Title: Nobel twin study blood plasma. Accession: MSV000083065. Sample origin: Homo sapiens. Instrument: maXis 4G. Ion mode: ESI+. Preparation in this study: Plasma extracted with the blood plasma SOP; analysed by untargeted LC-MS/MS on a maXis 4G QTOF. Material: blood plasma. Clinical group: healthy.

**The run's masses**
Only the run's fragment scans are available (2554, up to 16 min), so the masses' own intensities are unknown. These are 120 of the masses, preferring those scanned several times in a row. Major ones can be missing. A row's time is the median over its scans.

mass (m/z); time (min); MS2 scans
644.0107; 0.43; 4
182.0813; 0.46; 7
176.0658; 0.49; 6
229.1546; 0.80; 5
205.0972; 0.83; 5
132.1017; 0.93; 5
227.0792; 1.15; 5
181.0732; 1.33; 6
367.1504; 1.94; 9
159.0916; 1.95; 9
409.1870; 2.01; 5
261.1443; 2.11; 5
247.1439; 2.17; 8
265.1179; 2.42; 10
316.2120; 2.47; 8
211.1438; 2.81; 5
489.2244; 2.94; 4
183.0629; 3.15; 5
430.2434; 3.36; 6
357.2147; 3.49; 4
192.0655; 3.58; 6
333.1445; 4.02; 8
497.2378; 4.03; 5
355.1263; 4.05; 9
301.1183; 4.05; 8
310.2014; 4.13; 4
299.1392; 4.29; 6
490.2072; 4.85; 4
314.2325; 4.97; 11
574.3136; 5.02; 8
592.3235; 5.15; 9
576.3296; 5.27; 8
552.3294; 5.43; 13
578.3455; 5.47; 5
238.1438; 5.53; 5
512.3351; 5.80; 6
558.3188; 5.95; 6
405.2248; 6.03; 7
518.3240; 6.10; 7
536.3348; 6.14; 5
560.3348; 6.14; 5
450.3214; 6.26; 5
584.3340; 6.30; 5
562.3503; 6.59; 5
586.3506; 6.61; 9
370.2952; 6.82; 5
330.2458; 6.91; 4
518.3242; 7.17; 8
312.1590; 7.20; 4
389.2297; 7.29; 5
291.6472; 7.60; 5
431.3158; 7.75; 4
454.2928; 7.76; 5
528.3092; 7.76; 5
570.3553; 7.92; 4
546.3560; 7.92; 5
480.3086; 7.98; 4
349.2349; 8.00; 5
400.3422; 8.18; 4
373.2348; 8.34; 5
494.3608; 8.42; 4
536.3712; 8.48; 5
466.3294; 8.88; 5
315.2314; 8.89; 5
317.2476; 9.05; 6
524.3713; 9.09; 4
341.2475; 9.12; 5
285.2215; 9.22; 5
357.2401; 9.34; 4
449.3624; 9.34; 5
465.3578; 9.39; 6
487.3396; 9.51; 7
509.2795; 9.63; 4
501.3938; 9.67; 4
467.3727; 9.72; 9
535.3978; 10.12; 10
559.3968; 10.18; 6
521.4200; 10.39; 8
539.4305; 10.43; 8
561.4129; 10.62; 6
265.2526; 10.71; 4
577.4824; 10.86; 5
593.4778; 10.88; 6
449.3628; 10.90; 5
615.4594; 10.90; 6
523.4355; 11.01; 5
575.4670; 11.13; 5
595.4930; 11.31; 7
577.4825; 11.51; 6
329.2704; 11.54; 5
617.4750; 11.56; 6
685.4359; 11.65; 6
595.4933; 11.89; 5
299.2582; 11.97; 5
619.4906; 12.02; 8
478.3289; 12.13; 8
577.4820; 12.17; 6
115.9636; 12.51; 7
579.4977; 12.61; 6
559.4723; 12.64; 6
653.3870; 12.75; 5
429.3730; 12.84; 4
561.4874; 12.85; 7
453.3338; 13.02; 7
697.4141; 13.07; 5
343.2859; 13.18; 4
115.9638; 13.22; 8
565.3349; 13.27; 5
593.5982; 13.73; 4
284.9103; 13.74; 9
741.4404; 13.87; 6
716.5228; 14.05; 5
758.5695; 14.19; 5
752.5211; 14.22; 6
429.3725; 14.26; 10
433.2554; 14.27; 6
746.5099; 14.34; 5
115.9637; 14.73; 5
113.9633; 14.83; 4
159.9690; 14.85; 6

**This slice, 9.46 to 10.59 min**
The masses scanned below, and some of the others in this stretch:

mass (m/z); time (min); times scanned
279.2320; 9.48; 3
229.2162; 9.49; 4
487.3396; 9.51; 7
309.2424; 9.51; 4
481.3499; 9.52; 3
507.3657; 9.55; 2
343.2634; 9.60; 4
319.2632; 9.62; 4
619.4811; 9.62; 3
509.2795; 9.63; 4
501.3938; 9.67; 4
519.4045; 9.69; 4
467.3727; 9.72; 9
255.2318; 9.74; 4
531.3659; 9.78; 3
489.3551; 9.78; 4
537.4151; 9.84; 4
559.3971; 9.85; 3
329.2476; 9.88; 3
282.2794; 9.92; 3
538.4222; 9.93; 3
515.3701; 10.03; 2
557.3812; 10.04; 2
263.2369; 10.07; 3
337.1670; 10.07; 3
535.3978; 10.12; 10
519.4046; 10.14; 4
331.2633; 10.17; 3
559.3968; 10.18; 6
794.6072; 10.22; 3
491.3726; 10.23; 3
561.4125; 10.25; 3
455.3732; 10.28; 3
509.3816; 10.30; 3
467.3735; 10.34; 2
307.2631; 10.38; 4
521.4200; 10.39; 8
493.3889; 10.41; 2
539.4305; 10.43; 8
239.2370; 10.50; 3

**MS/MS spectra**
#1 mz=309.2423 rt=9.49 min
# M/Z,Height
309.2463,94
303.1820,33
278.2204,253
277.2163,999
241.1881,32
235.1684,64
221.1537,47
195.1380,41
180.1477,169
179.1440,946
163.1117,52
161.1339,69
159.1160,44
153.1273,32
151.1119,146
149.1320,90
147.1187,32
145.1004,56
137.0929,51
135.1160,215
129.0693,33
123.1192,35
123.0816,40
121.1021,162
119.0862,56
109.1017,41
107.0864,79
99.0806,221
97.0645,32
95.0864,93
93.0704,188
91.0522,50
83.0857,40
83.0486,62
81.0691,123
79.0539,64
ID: The ion is C19H33O3+. Class: Fatty Acyls.
Peaks: 79.0539: C6H7+; 81.0691: C6H9+; 83.0486: C5H7O+; 93.0704: C7H9+; 99.0806: C6H11O+; 109.1017: C8H13+; 119.0862: C9H11+; 135.1160: C10H15+; 145.1004: C11H13+; 149.1320: C11H17+; 151.1119: C10H15O+; 159.1160: C12H15+; 163.1117: C11H15O+; 195.1380: C12H19O2+; 221.1537: C14H21O2+ (C5H12O lost); 235.1684: C15H23O2+ (C4H10O lost); 277.2163: C18H29O2+ (CH4O lost)

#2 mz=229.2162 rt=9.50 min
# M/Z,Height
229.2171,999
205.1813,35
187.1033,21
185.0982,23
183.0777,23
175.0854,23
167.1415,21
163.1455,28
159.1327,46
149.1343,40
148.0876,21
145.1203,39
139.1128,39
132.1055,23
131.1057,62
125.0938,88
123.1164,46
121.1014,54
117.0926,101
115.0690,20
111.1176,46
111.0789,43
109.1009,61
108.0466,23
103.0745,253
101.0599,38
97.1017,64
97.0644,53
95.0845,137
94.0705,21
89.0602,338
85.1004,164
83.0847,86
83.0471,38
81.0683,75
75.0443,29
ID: Ion C14H29O2+, likely [M+H]+ of C14H28O2; structure open. Class: Fatty Acyls.
Peaks: 75.0443: C3H7O2+; 83.0847: C6H11+; 85.1004: C6H13+; 95.0845: C7H11+; 97.0644: C6H9O+; 97.1017: C7H13+; 101.0599: C5H9O2+; 103.0745: C5H11O2+; 109.1009: C8H13+; 111.1176: C8H15+; 121.1014: C9H13+; 123.1164: C9H15+; 131.1057: C7H15O2+ (C7H14 lost); 229.2171: C14H29O2+ precursor
Possible structures for C14H28O2 [M+H]+ (probability): Ethyl dodecanoate, CCCCCCCCCCCC(=O)OCC (8%); Myristic acid, CCCCCCCCCCCCCC(=O)O (7%); other (85%)

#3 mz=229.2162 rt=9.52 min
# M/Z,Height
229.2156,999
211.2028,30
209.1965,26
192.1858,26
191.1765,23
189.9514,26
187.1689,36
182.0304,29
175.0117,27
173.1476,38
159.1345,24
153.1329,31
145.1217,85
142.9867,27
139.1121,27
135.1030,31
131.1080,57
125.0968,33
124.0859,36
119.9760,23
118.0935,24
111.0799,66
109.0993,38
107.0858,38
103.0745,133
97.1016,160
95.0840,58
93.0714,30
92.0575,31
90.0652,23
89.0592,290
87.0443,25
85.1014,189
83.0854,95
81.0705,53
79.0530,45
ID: The ion is C14H29O2+.
Peaks: 81.0705: C6H9+; 83.0854: C6H11+; 85.1014: C6H13+; 87.0443: C4H7O2+; 97.1016: C7H13+; 103.0745: C5H11O2+; 107.0858: C8H11+; 111.0799: C7H11O+; 125.0968: C8H13O+; 145.1217: C8H17O2+ (C6H12 lost); 187.1689: C11H23O2+ (C3H6 lost); 229.2156: C14H29O2+ precursor

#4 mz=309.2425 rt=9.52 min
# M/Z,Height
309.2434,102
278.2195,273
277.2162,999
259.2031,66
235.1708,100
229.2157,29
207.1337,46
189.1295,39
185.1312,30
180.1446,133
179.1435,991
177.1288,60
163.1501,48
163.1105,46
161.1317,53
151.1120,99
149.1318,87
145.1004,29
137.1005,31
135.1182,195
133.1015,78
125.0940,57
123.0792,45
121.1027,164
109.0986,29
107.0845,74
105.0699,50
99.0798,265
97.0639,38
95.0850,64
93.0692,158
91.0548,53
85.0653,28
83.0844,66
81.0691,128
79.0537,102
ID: The ion is C19H33O3+. Class: Fatty Acyls.
Peaks: 79.0537: C6H7+; 81.0691: C6H9+; 91.0548: C7H7+; 93.0692: C7H9+; 95.0850: C7H11+; 99.0798: C6H11O+; 105.0699: C8H9+; 107.0845: C8H11+; 133.1015: C10H13+; 149.1318: C11H17+; 151.1120: C10H15O+; 161.1317: C12H17+; 163.1105: C11H15O+; 179.1435: C12H19O+; 277.2162: C18H29O2+ (CH4O lost); 309.2434: C19H33O3+ precursor

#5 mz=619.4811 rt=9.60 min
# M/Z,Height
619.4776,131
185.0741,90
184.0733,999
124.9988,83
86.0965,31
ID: [M+H]+ of SM 28:1;O2, C33H67N2O6P (rule-based lipid annotation). Only the total of carbons and double bonds is known.
Peaks: 184.0733: C5H15NO4P+; 619.4776: C33H68N2O6P+ precursor

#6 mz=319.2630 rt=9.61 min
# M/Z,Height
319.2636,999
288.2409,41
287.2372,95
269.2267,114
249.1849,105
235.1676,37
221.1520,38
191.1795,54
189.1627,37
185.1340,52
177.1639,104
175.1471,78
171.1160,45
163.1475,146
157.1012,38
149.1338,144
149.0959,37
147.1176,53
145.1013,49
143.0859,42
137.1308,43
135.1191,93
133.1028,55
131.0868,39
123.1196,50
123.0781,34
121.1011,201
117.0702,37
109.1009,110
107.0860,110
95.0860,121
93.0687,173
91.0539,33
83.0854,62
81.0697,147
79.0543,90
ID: The ion is C21H35O2+.
Peaks: 79.0543: C6H7+; 81.0697: C6H9+; 83.0854: C6H11+; 91.0539: C7H7+; 95.0860: C7H11+; 107.0860: C8H11+; 109.1009: C8H13+; 117.0702: C9H9+; 121.1011: C9H13+; 143.0859: C11H11+; 145.1013: C11H13+; 149.0959: C10H13O+; 157.1012: C12H13+; 163.1475: C12H19+; 171.1160: C13H15+; 175.1471: C13H19+; 177.1639: C13H21+; 189.1627: C14H21+; 191.1795: C14H23+; 249.1849: C16H25O2+ (C5H10 lost); 269.2267: C20H29+; 287.2372: C20H31O+ (CH4O lost); 319.2636: C21H35O2+ precursor

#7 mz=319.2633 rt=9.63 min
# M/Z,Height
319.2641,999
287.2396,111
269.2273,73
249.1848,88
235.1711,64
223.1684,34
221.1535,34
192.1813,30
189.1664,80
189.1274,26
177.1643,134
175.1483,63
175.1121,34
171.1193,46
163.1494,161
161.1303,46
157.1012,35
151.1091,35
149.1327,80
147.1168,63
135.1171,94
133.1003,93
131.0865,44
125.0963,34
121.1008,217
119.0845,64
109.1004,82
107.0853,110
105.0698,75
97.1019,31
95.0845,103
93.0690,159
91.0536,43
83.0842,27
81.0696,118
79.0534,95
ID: The ion is C21H35O2+.
Peaks: 79.0534: C6H7+; 81.0696: C6H9+; 91.0536: C7H7+; 93.0690: C7H9+; 95.0845: C7H11+; 97.1019: C7H13+; 105.0698: C8H9+; 107.0853: C8H11+; 109.1004: C8H13+; 119.0845: C9H11+; 121.1008: C9H13+; 125.0963: C8H13O+; 133.1003: C10H13+; 135.1171: C10H15+; 147.1168: C11H15+; 149.1327: C11H17+; 157.1012: C12H13+; 175.1121: C12H15O+; 175.1483: C13H19+; 177.1643: C13H21+; 189.1274: C13H17O+; 221.1535: C14H21O2+ (C7H14 lost); 223.1684: C14H23O2+ (C7H12 lost); 249.1848: C16H25O2+ (C5H10 lost); 319.2641: C21H35O2+ precursor

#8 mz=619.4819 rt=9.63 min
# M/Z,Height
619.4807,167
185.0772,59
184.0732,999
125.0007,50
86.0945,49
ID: Lipid: SM 28:1;O2 (C33H67N2O6P, [M+H]+).
Peaks: 184.0732: C5H15NO4P+; 619.4807: C33H68N2O6P+ precursor

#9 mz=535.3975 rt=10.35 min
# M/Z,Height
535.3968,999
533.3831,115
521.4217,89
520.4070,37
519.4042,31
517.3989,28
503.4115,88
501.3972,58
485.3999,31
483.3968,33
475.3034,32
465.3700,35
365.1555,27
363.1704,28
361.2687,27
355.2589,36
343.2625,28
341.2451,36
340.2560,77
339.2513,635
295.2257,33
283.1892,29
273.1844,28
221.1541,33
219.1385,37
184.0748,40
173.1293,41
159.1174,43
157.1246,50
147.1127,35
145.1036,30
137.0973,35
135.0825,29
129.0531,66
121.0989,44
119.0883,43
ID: Best ion formula, uncertain: C32H55O6+. A better scan would help confirm this.
Peaks: 159.1174: C12H15+; 219.1385: C14H19O2+; 221.1541: C14H21O2+; 273.1844: C18H25O2+; 283.1892: C16H27O4+; 295.2257: C18H31O3+; 339.2513: C20H35O4+; 343.2625: C23H35O2+; 535.3968: C32H55O6+ precursor

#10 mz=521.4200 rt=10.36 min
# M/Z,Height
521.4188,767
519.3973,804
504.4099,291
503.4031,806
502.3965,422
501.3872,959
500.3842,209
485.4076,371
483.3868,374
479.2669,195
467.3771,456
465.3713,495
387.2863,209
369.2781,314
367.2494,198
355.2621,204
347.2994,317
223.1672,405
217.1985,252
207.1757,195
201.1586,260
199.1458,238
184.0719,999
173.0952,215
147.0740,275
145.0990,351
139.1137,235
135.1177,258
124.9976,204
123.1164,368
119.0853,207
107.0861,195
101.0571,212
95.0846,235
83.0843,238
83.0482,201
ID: Fragments with one fitting formula: 123.1164 C9H15+, 119.0853 C9H11+.

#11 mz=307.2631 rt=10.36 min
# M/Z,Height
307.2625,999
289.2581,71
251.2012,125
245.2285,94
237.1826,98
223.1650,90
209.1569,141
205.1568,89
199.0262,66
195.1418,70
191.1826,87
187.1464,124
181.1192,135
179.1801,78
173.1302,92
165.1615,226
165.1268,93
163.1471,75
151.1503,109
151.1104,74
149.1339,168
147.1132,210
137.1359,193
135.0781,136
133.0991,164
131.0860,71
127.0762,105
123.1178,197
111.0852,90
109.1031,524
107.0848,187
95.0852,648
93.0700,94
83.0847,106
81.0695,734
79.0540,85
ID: The ion is C20H35O2+. A better scan would help confirm this.

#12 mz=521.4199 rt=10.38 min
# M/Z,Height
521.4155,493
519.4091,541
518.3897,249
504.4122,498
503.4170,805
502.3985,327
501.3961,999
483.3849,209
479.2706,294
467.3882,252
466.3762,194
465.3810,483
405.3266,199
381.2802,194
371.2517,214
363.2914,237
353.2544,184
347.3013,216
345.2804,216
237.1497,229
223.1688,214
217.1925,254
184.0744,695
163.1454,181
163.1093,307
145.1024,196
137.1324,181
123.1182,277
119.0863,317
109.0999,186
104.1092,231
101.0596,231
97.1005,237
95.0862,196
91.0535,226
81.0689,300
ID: Mass differences fit 3 H2O to 467.3882. Fragments with one fitting formula: 137.1324 C10H17+, 101.0596 C5H9O2+, 97.1005 C7H13+, 91.0535 C7H7+. Possible markers: 91.0535 (benzyl or tropylium).

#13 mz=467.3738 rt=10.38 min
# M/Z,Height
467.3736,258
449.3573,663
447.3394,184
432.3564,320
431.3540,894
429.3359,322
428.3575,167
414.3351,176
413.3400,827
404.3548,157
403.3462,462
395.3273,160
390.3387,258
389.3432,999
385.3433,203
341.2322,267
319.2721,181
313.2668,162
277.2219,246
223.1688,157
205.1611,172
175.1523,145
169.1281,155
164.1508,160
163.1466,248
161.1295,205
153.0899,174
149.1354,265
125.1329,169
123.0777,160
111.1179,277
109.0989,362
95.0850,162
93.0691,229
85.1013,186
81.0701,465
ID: Best ion formula, uncertain: C28H51O5+. A better scan would help confirm this.

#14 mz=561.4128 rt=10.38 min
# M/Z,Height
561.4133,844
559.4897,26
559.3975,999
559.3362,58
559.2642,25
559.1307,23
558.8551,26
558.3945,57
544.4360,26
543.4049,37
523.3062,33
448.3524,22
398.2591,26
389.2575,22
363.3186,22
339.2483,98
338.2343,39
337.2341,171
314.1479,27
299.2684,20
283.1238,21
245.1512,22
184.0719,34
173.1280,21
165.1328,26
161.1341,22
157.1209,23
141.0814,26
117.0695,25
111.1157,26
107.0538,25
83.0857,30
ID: Best ion formula, uncertain: C32H58NaO6+. Another ion of the same compound would help confirm this.

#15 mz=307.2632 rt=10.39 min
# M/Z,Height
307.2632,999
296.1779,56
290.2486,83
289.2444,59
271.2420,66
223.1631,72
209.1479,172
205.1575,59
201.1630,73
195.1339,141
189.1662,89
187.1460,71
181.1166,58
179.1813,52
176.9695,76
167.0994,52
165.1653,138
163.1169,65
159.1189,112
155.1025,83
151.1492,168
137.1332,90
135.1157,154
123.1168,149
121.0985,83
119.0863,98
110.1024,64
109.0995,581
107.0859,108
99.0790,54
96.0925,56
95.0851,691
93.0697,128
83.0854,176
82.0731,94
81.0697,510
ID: The ion is C20H35O2+. A better scan would help confirm this.
Peaks: 81.0697: C6H9+; 83.0854: C6H11+; 93.0697: C7H9+; 95.0851: C7H11+; 107.0859: C8H11+; 119.0863: C9H11+; 123.1168: C9H15+; 135.1157: C10H15+; 137.1332: C10H17+; 205.1575: C14H21O+; 271.2420: C20H31+ (2 H2O lost); 307.2632: C20H35O2+ precursor

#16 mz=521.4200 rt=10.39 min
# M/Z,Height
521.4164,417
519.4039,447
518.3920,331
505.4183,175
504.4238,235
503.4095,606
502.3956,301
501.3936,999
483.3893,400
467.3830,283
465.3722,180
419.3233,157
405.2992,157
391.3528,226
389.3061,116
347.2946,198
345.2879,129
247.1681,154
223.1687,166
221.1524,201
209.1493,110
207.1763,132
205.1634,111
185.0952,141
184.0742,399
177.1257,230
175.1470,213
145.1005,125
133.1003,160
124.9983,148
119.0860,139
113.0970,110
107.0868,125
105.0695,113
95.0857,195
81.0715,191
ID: Mass differences fit H2O to 503.4095. Tentative formulas, best first: C32H57O5+ 0.94. Under C32H57O5+: assigned ions: 503.4095 C32H55O4+, 405.2992 C25H41O4+, 347.2946 C23H39O2+, 247.1681 C16H23O2+, 223.1687 C14H23O2+, 221.1524 C14H21O2+, 185.0952 C13H13O+, 175.1470 C13H19+, 145.1005 C11H13+, 133.1003 C10H13+, 119.0860 C9H11+, 105.0695 C8H9+, 95.0857 C7H11+.

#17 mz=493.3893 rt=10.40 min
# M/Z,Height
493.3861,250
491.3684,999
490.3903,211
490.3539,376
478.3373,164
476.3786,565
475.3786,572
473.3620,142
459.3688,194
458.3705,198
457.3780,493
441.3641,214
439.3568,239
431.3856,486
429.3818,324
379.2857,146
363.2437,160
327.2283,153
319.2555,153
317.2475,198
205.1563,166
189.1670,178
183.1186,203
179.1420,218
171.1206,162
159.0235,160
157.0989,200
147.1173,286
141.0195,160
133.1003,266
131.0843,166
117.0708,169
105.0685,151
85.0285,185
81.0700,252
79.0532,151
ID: Best ion formula, uncertain: C30H53O5+.

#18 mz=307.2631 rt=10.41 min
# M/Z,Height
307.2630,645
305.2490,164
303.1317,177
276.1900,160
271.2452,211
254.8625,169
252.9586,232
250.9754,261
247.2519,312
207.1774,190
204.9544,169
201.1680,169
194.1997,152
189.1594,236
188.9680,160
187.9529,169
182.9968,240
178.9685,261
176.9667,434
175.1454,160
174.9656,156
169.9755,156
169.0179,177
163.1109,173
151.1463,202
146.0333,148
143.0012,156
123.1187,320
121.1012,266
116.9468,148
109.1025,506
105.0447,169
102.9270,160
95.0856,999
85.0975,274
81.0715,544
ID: The ion is C20H35O2+. Some main peaks are unassigned, so the spectrum may be mixed.

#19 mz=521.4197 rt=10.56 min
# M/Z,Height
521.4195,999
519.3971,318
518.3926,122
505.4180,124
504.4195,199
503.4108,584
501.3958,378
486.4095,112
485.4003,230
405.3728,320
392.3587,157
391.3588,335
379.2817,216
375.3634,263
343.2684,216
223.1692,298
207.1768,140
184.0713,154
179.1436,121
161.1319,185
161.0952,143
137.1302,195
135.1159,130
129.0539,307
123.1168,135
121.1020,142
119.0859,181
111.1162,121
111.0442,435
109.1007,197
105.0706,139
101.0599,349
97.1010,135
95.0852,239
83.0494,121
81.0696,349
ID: Best ion formula, uncertain: C32H57O5+.
Peaks: 81.0696: C6H9+; 83.0494: C5H7O+; 95.0852: C7H11+; 97.1010: C7H13+; 101.0599: C5H9O2+; 105.0706: C8H9+; 109.1007: C8H13+; 111.0442: C6H7O2+; 111.1162: C8H15+; 119.0859: C9H11+; 121.1020: C9H13+; 123.1168: C9H15+; 129.0539: C6H9O3+; 135.1159: C10H15+; 161.0952: C11H13O+; 161.1319: C12H17+; 179.1436: C12H19O+; 223.1692: C14H23O2+; 405.3728: C27H49O2+; 521.4195: C32H57O5+ precursor

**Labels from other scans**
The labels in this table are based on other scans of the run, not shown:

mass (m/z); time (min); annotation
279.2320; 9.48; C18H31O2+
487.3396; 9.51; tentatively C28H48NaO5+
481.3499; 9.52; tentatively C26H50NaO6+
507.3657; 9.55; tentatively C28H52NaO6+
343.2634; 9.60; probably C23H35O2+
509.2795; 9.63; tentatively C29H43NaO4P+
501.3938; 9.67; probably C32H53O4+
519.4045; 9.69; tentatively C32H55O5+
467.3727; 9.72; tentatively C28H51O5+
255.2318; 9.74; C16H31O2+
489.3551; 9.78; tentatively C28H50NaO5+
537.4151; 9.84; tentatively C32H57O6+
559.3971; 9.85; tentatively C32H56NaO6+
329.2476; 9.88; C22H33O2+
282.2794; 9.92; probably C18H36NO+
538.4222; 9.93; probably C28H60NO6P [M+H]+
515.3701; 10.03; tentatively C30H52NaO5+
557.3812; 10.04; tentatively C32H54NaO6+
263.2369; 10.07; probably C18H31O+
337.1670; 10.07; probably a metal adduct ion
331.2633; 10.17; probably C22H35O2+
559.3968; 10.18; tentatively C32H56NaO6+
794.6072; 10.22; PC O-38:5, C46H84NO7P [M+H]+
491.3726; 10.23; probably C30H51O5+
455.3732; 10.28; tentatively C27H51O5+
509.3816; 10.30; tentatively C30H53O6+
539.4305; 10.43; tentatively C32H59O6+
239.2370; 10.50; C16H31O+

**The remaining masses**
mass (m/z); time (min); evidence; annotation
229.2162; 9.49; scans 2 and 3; probably C14H28O2 [M+H]+
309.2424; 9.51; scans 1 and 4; C19H33O3+
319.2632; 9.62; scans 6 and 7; C21H35O2+
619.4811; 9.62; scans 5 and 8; SM 28:1;O2, C33H67N2O6P [M+H]+
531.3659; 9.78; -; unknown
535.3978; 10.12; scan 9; tentatively C32H55O6+
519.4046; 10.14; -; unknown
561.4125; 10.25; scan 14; tentatively C32H58NaO6+
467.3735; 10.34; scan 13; tentatively C28H51O5+
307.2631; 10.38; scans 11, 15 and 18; probably C20H35O2+
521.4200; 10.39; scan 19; tentatively C32H57O5+
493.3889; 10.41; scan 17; tentatively C30H53O5+